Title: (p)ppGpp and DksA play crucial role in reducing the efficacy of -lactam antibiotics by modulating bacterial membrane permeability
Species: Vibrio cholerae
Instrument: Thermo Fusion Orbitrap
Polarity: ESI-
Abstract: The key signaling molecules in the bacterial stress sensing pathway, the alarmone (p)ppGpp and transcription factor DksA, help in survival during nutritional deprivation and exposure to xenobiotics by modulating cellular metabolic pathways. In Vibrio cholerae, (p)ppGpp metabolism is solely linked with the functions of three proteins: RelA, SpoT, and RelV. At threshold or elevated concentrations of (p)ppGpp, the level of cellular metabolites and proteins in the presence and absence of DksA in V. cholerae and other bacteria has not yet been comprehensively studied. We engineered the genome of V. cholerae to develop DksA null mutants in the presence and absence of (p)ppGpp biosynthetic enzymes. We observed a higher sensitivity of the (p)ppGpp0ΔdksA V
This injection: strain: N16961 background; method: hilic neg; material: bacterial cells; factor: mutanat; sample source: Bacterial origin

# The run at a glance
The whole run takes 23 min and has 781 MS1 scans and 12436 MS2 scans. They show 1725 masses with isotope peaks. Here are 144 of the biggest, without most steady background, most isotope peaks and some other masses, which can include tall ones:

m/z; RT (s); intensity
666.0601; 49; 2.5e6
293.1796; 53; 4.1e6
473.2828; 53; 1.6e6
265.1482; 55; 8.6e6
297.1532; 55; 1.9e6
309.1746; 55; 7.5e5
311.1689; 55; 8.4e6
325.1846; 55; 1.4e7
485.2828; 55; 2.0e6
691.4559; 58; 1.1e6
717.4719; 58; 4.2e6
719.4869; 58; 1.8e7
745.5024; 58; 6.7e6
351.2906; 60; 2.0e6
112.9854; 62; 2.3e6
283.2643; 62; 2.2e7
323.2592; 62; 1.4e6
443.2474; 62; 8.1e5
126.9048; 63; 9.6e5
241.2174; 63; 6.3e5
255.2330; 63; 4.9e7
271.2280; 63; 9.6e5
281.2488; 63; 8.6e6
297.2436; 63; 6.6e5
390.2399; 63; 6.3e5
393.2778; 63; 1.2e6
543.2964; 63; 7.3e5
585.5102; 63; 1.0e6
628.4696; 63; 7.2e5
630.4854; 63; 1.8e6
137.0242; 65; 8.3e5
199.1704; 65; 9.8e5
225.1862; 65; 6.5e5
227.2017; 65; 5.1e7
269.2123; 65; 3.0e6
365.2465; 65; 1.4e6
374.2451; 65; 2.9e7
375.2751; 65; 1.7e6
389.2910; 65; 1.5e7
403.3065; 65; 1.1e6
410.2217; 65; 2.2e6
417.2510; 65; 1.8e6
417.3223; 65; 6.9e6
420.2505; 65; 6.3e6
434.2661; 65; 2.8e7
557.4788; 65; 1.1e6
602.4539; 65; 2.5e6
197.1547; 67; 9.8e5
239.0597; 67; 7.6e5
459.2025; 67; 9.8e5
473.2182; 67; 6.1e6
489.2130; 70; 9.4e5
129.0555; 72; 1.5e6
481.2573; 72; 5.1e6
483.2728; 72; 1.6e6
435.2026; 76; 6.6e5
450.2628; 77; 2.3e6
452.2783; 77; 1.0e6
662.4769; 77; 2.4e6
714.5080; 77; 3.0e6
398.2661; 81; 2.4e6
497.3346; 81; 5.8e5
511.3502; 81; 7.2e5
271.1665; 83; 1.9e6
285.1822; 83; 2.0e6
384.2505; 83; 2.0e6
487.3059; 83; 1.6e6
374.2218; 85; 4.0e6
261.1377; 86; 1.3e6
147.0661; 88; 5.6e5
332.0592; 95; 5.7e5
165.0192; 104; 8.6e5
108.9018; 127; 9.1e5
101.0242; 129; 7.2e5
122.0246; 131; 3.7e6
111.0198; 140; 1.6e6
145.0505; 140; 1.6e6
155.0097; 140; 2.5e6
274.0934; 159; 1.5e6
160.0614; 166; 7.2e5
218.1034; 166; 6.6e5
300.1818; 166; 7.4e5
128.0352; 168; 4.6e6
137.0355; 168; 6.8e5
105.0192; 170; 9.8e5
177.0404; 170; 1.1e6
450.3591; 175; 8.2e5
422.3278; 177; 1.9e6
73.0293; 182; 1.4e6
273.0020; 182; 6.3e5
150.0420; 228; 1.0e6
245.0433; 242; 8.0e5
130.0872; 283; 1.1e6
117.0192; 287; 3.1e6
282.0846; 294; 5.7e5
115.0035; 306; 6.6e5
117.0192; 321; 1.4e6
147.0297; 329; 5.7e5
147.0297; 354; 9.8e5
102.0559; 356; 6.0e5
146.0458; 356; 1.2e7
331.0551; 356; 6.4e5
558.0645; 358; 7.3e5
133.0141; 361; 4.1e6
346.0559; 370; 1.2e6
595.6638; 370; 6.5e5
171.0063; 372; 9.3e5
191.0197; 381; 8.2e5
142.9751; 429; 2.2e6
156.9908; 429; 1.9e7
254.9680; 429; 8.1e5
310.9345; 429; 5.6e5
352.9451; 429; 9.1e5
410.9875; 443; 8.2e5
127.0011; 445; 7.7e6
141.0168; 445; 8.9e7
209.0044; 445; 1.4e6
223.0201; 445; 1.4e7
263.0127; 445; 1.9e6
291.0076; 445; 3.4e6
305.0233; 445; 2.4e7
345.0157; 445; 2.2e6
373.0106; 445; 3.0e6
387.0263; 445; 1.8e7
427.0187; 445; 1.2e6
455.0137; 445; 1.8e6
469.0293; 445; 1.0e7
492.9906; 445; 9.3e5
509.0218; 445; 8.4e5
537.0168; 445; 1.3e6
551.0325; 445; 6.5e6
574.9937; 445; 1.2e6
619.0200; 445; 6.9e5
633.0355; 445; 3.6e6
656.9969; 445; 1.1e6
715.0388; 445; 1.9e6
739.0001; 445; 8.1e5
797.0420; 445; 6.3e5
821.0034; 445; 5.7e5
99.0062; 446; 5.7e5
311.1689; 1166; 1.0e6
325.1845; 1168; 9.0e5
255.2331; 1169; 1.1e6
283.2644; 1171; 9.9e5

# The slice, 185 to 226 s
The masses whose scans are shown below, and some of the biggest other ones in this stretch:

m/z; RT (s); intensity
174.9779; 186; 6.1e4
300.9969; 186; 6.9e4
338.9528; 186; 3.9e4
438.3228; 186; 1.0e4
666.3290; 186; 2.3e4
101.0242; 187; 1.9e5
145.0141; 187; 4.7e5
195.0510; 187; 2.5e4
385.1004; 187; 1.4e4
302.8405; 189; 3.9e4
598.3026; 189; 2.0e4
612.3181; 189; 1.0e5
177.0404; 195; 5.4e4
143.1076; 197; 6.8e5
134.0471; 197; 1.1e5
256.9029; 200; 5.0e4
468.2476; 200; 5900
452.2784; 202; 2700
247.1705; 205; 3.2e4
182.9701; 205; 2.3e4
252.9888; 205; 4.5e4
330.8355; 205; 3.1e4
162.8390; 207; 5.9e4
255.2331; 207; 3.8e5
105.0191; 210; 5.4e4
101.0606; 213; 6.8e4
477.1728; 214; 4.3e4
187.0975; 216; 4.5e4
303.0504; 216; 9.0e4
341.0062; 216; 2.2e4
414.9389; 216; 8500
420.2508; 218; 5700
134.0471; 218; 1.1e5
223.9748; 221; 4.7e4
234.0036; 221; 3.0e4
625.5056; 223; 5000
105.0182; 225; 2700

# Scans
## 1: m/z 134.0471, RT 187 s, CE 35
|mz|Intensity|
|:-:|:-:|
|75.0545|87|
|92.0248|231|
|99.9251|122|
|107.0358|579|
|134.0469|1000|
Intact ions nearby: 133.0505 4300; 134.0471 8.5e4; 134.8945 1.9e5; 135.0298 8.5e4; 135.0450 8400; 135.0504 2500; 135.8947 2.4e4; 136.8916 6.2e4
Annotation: Likely formula C5H5N5 ([M-H]-, ion C5H4N5-).
Candidates for C5H5N5 [M-H]-, with the chance of each: 42% Adenine, Nc1nc[nH]c2ncnc1-2; 5% 2-Aminopurine, Nc1ncc2[nH]cnc2n1; 53% not listed
Peak assignments: 134.0469 = C5H4N5- precursor; 107.0358 = C4H3N4-; 92.0248 = C4H2N3-

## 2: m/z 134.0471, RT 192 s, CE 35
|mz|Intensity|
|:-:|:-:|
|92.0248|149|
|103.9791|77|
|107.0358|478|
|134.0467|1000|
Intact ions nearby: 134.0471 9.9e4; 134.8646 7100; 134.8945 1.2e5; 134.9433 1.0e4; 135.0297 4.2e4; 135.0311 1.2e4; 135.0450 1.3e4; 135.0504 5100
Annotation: Likely formula C5H5N5 ([M-H]-, ion C5H4N5-).
Candidates for C5H5N5 [M-H]-, with the chance of each: 32% Adenine, Nc1nc[nH]c2ncnc1-2; 7% 1H-Pyrazolo[3,4-d]pyrimidin-4-amine, Nc1ncnc2[nH]ncc12; 61% not listed
Peak assignments: 134.0467 = C5H4N5- precursor; 107.0358 = C4H3N4-; 92.0248 = C4H2N3-

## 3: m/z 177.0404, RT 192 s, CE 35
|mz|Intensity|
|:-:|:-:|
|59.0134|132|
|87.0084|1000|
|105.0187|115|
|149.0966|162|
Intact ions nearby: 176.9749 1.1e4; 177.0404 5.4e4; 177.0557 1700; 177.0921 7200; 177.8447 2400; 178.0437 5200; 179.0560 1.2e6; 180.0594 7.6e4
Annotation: Ion formula C6H9O6-; adduct and structure open.
Peak assignments: 105.0187 = C3H5O4-; 87.0084 = C3H3O3-; 59.0134 = C2H3O2-

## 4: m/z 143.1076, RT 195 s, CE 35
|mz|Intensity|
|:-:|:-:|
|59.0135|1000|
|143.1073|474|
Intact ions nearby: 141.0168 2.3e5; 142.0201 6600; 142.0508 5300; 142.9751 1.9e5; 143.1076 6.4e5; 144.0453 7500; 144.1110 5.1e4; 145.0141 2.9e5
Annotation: Likely formula C8H16O2 ([M-H]-, ion C8H15O2-).
Candidates for C8H16O2 [M-H]-, with the chance of each: 25% Hexyl acetate, CCCCCCOC(C)=O; 75% not listed
Peak assignments: 143.1073 = C8H15O2- precursor; 59.0135 = C2H3O2-

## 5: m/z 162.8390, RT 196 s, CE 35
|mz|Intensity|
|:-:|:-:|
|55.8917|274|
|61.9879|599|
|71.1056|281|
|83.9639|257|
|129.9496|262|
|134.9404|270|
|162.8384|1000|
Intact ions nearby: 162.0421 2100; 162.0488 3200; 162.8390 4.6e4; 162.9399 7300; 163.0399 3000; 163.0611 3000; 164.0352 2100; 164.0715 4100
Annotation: Likely inorganic or metal-containing ion.

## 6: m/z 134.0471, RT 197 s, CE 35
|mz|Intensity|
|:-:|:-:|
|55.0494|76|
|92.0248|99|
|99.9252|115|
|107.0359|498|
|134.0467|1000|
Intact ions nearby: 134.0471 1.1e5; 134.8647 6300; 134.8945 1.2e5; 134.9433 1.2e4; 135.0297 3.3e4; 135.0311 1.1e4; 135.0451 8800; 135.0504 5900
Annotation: Likely formula C5H5N5 ([M-H]-, ion C5H4N5-).
Candidates for C5H5N5 [M-H]-, with the chance of each: 42% Adenine, Nc1nc[nH]c2ncnc1-2; 5% 2-Aminopurine, Nc1ncc2[nH]cnc2n1; 53% not listed
Peak assignments: 134.0467 = C5H4N5- precursor; 107.0359 = C4H3N4-; 92.0248 = C4H2N3-

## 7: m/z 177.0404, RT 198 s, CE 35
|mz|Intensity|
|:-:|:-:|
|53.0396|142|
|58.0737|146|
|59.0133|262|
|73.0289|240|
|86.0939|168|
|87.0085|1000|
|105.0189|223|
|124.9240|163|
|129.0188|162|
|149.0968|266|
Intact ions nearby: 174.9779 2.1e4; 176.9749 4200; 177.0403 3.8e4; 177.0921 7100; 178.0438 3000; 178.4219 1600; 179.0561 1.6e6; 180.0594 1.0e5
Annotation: Ion formula C6H9O6-; adduct and structure open.
Peak assignments: 129.0188 = C5H5O4-; 105.0189 = C3H5O4-; 87.0085 = C3H3O3-; 73.0289 = C3H5O2-; 59.0133 = C2H3O2-; 53.0396 = C4H5-

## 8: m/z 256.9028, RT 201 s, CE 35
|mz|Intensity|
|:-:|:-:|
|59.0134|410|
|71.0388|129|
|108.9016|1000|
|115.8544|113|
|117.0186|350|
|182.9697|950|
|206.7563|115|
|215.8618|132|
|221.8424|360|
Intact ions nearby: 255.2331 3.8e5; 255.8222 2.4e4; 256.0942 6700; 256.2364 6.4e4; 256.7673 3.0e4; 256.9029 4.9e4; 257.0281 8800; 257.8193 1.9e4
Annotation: Likely inorganic or metal-containing ion. The spectrum may be mixed.

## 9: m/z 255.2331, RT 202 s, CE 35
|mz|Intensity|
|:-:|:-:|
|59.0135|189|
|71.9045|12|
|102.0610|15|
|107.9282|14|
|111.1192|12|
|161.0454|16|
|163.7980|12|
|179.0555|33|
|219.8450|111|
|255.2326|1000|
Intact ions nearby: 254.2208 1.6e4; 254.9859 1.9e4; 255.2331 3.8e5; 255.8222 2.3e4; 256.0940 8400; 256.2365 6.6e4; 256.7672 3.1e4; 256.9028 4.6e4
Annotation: Ion formula C16H31O2-; adduct and structure open.
Candidates for C16H32O2 [M-H]-, with the chance of each: 15% Tetradecyl acetate, CCCCCCCCCCCCCCOC(C)=O; 7% tetradecan-2-yl acetate, CCCCCCCCCCCCC(C)OC(C)=O; 4% tetradecan-7-yl acetate, CCCCCCCC(CCCCCC)OC(C)=O; 4% tetradecan-6-yl acetate, CCCCCCCCC(CCCCC)OC(C)=O; 70% not listed
Peak assignments: 255.2326 = C16H31O2- precursor; 59.0135 = C2H3O2-

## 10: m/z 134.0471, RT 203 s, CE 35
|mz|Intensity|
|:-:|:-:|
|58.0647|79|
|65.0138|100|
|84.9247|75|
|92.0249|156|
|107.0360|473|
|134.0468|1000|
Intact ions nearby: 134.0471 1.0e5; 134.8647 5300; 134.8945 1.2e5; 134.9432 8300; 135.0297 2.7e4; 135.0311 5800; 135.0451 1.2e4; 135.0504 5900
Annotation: Likely formula C5H5N5 ([M-H]-, ion C5H4N5-).
Candidates for C5H5N5 [M-H]-, with the chance of each: 32% Adenine, Nc1nc[nH]c2ncnc1-2; 3% 1H-Pyrazolo[3,4-d]pyrimidin-4-amine, Nc1ncnc2[nH]ncc12; 65% not listed
Peak assignments: 134.0468 = C5H4N5- precursor; 107.0360 = C4H3N4-; 92.0249 = C4H2N3-; 65.0138 = C3HN2-

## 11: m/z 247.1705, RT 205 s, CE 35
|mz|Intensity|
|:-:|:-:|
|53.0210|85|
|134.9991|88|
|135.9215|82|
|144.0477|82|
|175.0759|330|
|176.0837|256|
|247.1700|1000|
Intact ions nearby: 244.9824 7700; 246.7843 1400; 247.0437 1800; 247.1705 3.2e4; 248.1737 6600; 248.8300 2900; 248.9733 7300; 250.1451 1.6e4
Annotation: Tentative composition C16H23O2-.
Candidates for C16H24O2 [M-H]-, with the chance of each: 16% 2,5-bis(2-methylbutan-2-yl)cyclohexa-2,5-diene-1,4-dione, CCC(C)(C)C1=CC(=O)C(C(C)(C)CC)=CC1=O; 6% 2,6-bis(2-methylbutan-2-yl)cyclohexa-2,5-diene-1,4-dione, CCC(C)(C)C1=CC(=O)C=C(C(C)(C)CC)C1=O; 5% 7-(2-methylheptan-2-yl)-2,3-dihydro-1-benzofuran-4-ol, CCCCCC(C)(C)c1ccc(O)c2c1OCC2; 5% Cc1cc(C(C)(C)CC(C)(C)C)cc(C=O)c1O; 68% not listed
Peak assignments: 247.1700 = C16H23O2- precursor; 176.0837 = C11H12O2-•; 175.0759 = C11H11O2-

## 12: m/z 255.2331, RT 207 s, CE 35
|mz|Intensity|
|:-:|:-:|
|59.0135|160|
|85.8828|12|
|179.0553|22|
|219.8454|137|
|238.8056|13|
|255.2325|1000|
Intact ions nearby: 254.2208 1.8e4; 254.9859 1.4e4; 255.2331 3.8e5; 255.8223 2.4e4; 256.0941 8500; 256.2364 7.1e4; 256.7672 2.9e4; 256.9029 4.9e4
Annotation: Ion formula C16H31O2-; adduct and structure open.
Candidates for C16H32O2 [M-H]-, with the chance of each: 25% Tetradecyl acetate, CCCCCCCCCCCCCCOC(C)=O; 7% tetradecan-2-yl acetate, CCCCCCCCCCCCC(C)OC(C)=O; 6% tetradecan-6-yl acetate, CCCCCCCCC(CCCCC)OC(C)=O; 5% tetradecan-7-yl acetate, CCCCCCCC(CCCCCC)OC(C)=O; 57% not listed
Peak assignments: 255.2325 = C16H31O2- precursor; 59.0135 = C2H3O2-

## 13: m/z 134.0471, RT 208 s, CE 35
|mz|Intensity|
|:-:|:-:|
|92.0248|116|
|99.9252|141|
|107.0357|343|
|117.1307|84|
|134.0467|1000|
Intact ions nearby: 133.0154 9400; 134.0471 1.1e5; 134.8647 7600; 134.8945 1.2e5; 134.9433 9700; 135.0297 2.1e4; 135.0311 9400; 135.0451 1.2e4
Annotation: Likely formula C5H5N5 ([M-H]-, ion C5H4N5-).
Candidates for C5H5N5 [M-H]-, with the chance of each: 32% Adenine, Nc1nc[nH]c2ncnc1-2; 68% not listed
Peak assignments: 134.0467 = C5H4N5- precursor; 107.0357 = C4H3N4-; 92.0248 = C4H2N3-

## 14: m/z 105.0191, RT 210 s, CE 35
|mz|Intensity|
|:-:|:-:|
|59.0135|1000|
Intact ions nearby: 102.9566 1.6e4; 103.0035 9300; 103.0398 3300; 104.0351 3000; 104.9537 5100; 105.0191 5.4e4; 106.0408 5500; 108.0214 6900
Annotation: Ion formula C3H5O4-; adduct and structure open.
Peak assignments: 59.0135 = C2H3O2-

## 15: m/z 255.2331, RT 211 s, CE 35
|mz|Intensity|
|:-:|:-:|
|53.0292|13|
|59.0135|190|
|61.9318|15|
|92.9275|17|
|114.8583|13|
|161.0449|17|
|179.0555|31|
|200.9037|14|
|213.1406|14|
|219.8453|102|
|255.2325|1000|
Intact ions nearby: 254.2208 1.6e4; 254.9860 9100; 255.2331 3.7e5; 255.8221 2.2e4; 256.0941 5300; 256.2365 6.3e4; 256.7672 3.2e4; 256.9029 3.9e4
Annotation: Ion formula C16H31O2-; adduct and structure open.
Candidates for C16H32O2 [M-H]-, with the chance of each: 15% Tetradecyl acetate, CCCCCCCCCCCCCCOC(C)=O; 5% tetradecan-2-yl acetate, CCCCCCCCCCCCC(C)OC(C)=O; 80% not listed
Peak assignments: 255.2325 = C16H31O2- precursor; 59.0135 = C2H3O2-

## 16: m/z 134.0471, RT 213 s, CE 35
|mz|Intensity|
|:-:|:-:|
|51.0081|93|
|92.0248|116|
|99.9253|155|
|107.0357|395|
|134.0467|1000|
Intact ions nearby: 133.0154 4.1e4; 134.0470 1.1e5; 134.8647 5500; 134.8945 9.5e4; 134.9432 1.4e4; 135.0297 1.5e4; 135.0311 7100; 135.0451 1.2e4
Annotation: Likely formula C5H5N5 ([M-H]-, ion C5H4N5-).
Candidates for C5H5N5 [M-H]-, with the chance of each: 49% Adenine, Nc1nc[nH]c2ncnc1-2; 3% 1H-Pyrazolo[3,4-d]pyrimidin-4-amine, Nc1ncnc2[nH]ncc12; 48% not listed
Peak assignments: 134.0467 = C5H4N5- precursor; 107.0357 = C4H3N4-; 92.0248 = C4H2N3-

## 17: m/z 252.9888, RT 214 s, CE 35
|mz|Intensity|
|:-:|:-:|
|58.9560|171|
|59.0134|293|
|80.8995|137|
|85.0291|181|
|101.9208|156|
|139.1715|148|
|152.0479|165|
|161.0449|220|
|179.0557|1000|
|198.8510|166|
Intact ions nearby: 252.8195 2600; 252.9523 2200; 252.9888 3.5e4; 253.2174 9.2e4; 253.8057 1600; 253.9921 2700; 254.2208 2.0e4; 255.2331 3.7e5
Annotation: Not annotated. The spectrum may be mixed.

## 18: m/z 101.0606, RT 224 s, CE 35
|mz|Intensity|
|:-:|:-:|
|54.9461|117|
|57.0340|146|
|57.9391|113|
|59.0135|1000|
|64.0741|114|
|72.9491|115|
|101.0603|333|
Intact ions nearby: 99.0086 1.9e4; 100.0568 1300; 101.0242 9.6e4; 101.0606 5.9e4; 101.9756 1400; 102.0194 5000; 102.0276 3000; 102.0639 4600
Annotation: Likely formula C5H10O2 ([M-H]-, ion C5H9O2-).
Peak assignments: 101.0603 = C5H9O2- precursor; 59.0135 = C2H3O2-; 57.0340 = C3H5O-

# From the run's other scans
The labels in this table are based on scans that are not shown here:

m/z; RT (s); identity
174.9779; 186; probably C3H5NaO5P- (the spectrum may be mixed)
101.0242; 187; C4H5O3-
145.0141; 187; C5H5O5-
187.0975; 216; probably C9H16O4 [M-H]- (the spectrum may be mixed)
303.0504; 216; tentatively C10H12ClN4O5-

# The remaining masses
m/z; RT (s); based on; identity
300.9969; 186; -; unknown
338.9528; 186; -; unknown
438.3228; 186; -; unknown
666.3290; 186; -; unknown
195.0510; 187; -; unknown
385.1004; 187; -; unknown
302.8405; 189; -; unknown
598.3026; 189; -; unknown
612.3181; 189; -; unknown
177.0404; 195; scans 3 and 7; C6H9O6-
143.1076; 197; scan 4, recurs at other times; probably C8H16O2 [M-H]- (perhaps background, or a peak's tail)
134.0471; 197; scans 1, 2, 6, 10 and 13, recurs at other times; probably C5H5N5 [M-H]- (perhaps background, or a peak's tail)
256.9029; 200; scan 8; probably an inorganic or metal-containing ion
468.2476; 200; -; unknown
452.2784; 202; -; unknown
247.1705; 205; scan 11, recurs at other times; tentatively C16H23O2- (perhaps background, or a peak's tail)
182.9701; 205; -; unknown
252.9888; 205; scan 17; unknown
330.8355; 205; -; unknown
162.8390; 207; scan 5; probably an inorganic or metal-containing ion
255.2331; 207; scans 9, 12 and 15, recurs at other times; C16H31O2- (perhaps background, or a peak's tail)
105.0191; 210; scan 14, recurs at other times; C3H5O4- (perhaps background, or a peak's tail)
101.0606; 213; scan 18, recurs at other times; probably C5H10O2 [M-H]- (perhaps background, or a peak's tail)
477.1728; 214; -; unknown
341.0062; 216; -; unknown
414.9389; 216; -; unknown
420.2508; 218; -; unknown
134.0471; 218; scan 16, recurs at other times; probably C5H5N5 [M-H]- (perhaps background, or a peak's tail)
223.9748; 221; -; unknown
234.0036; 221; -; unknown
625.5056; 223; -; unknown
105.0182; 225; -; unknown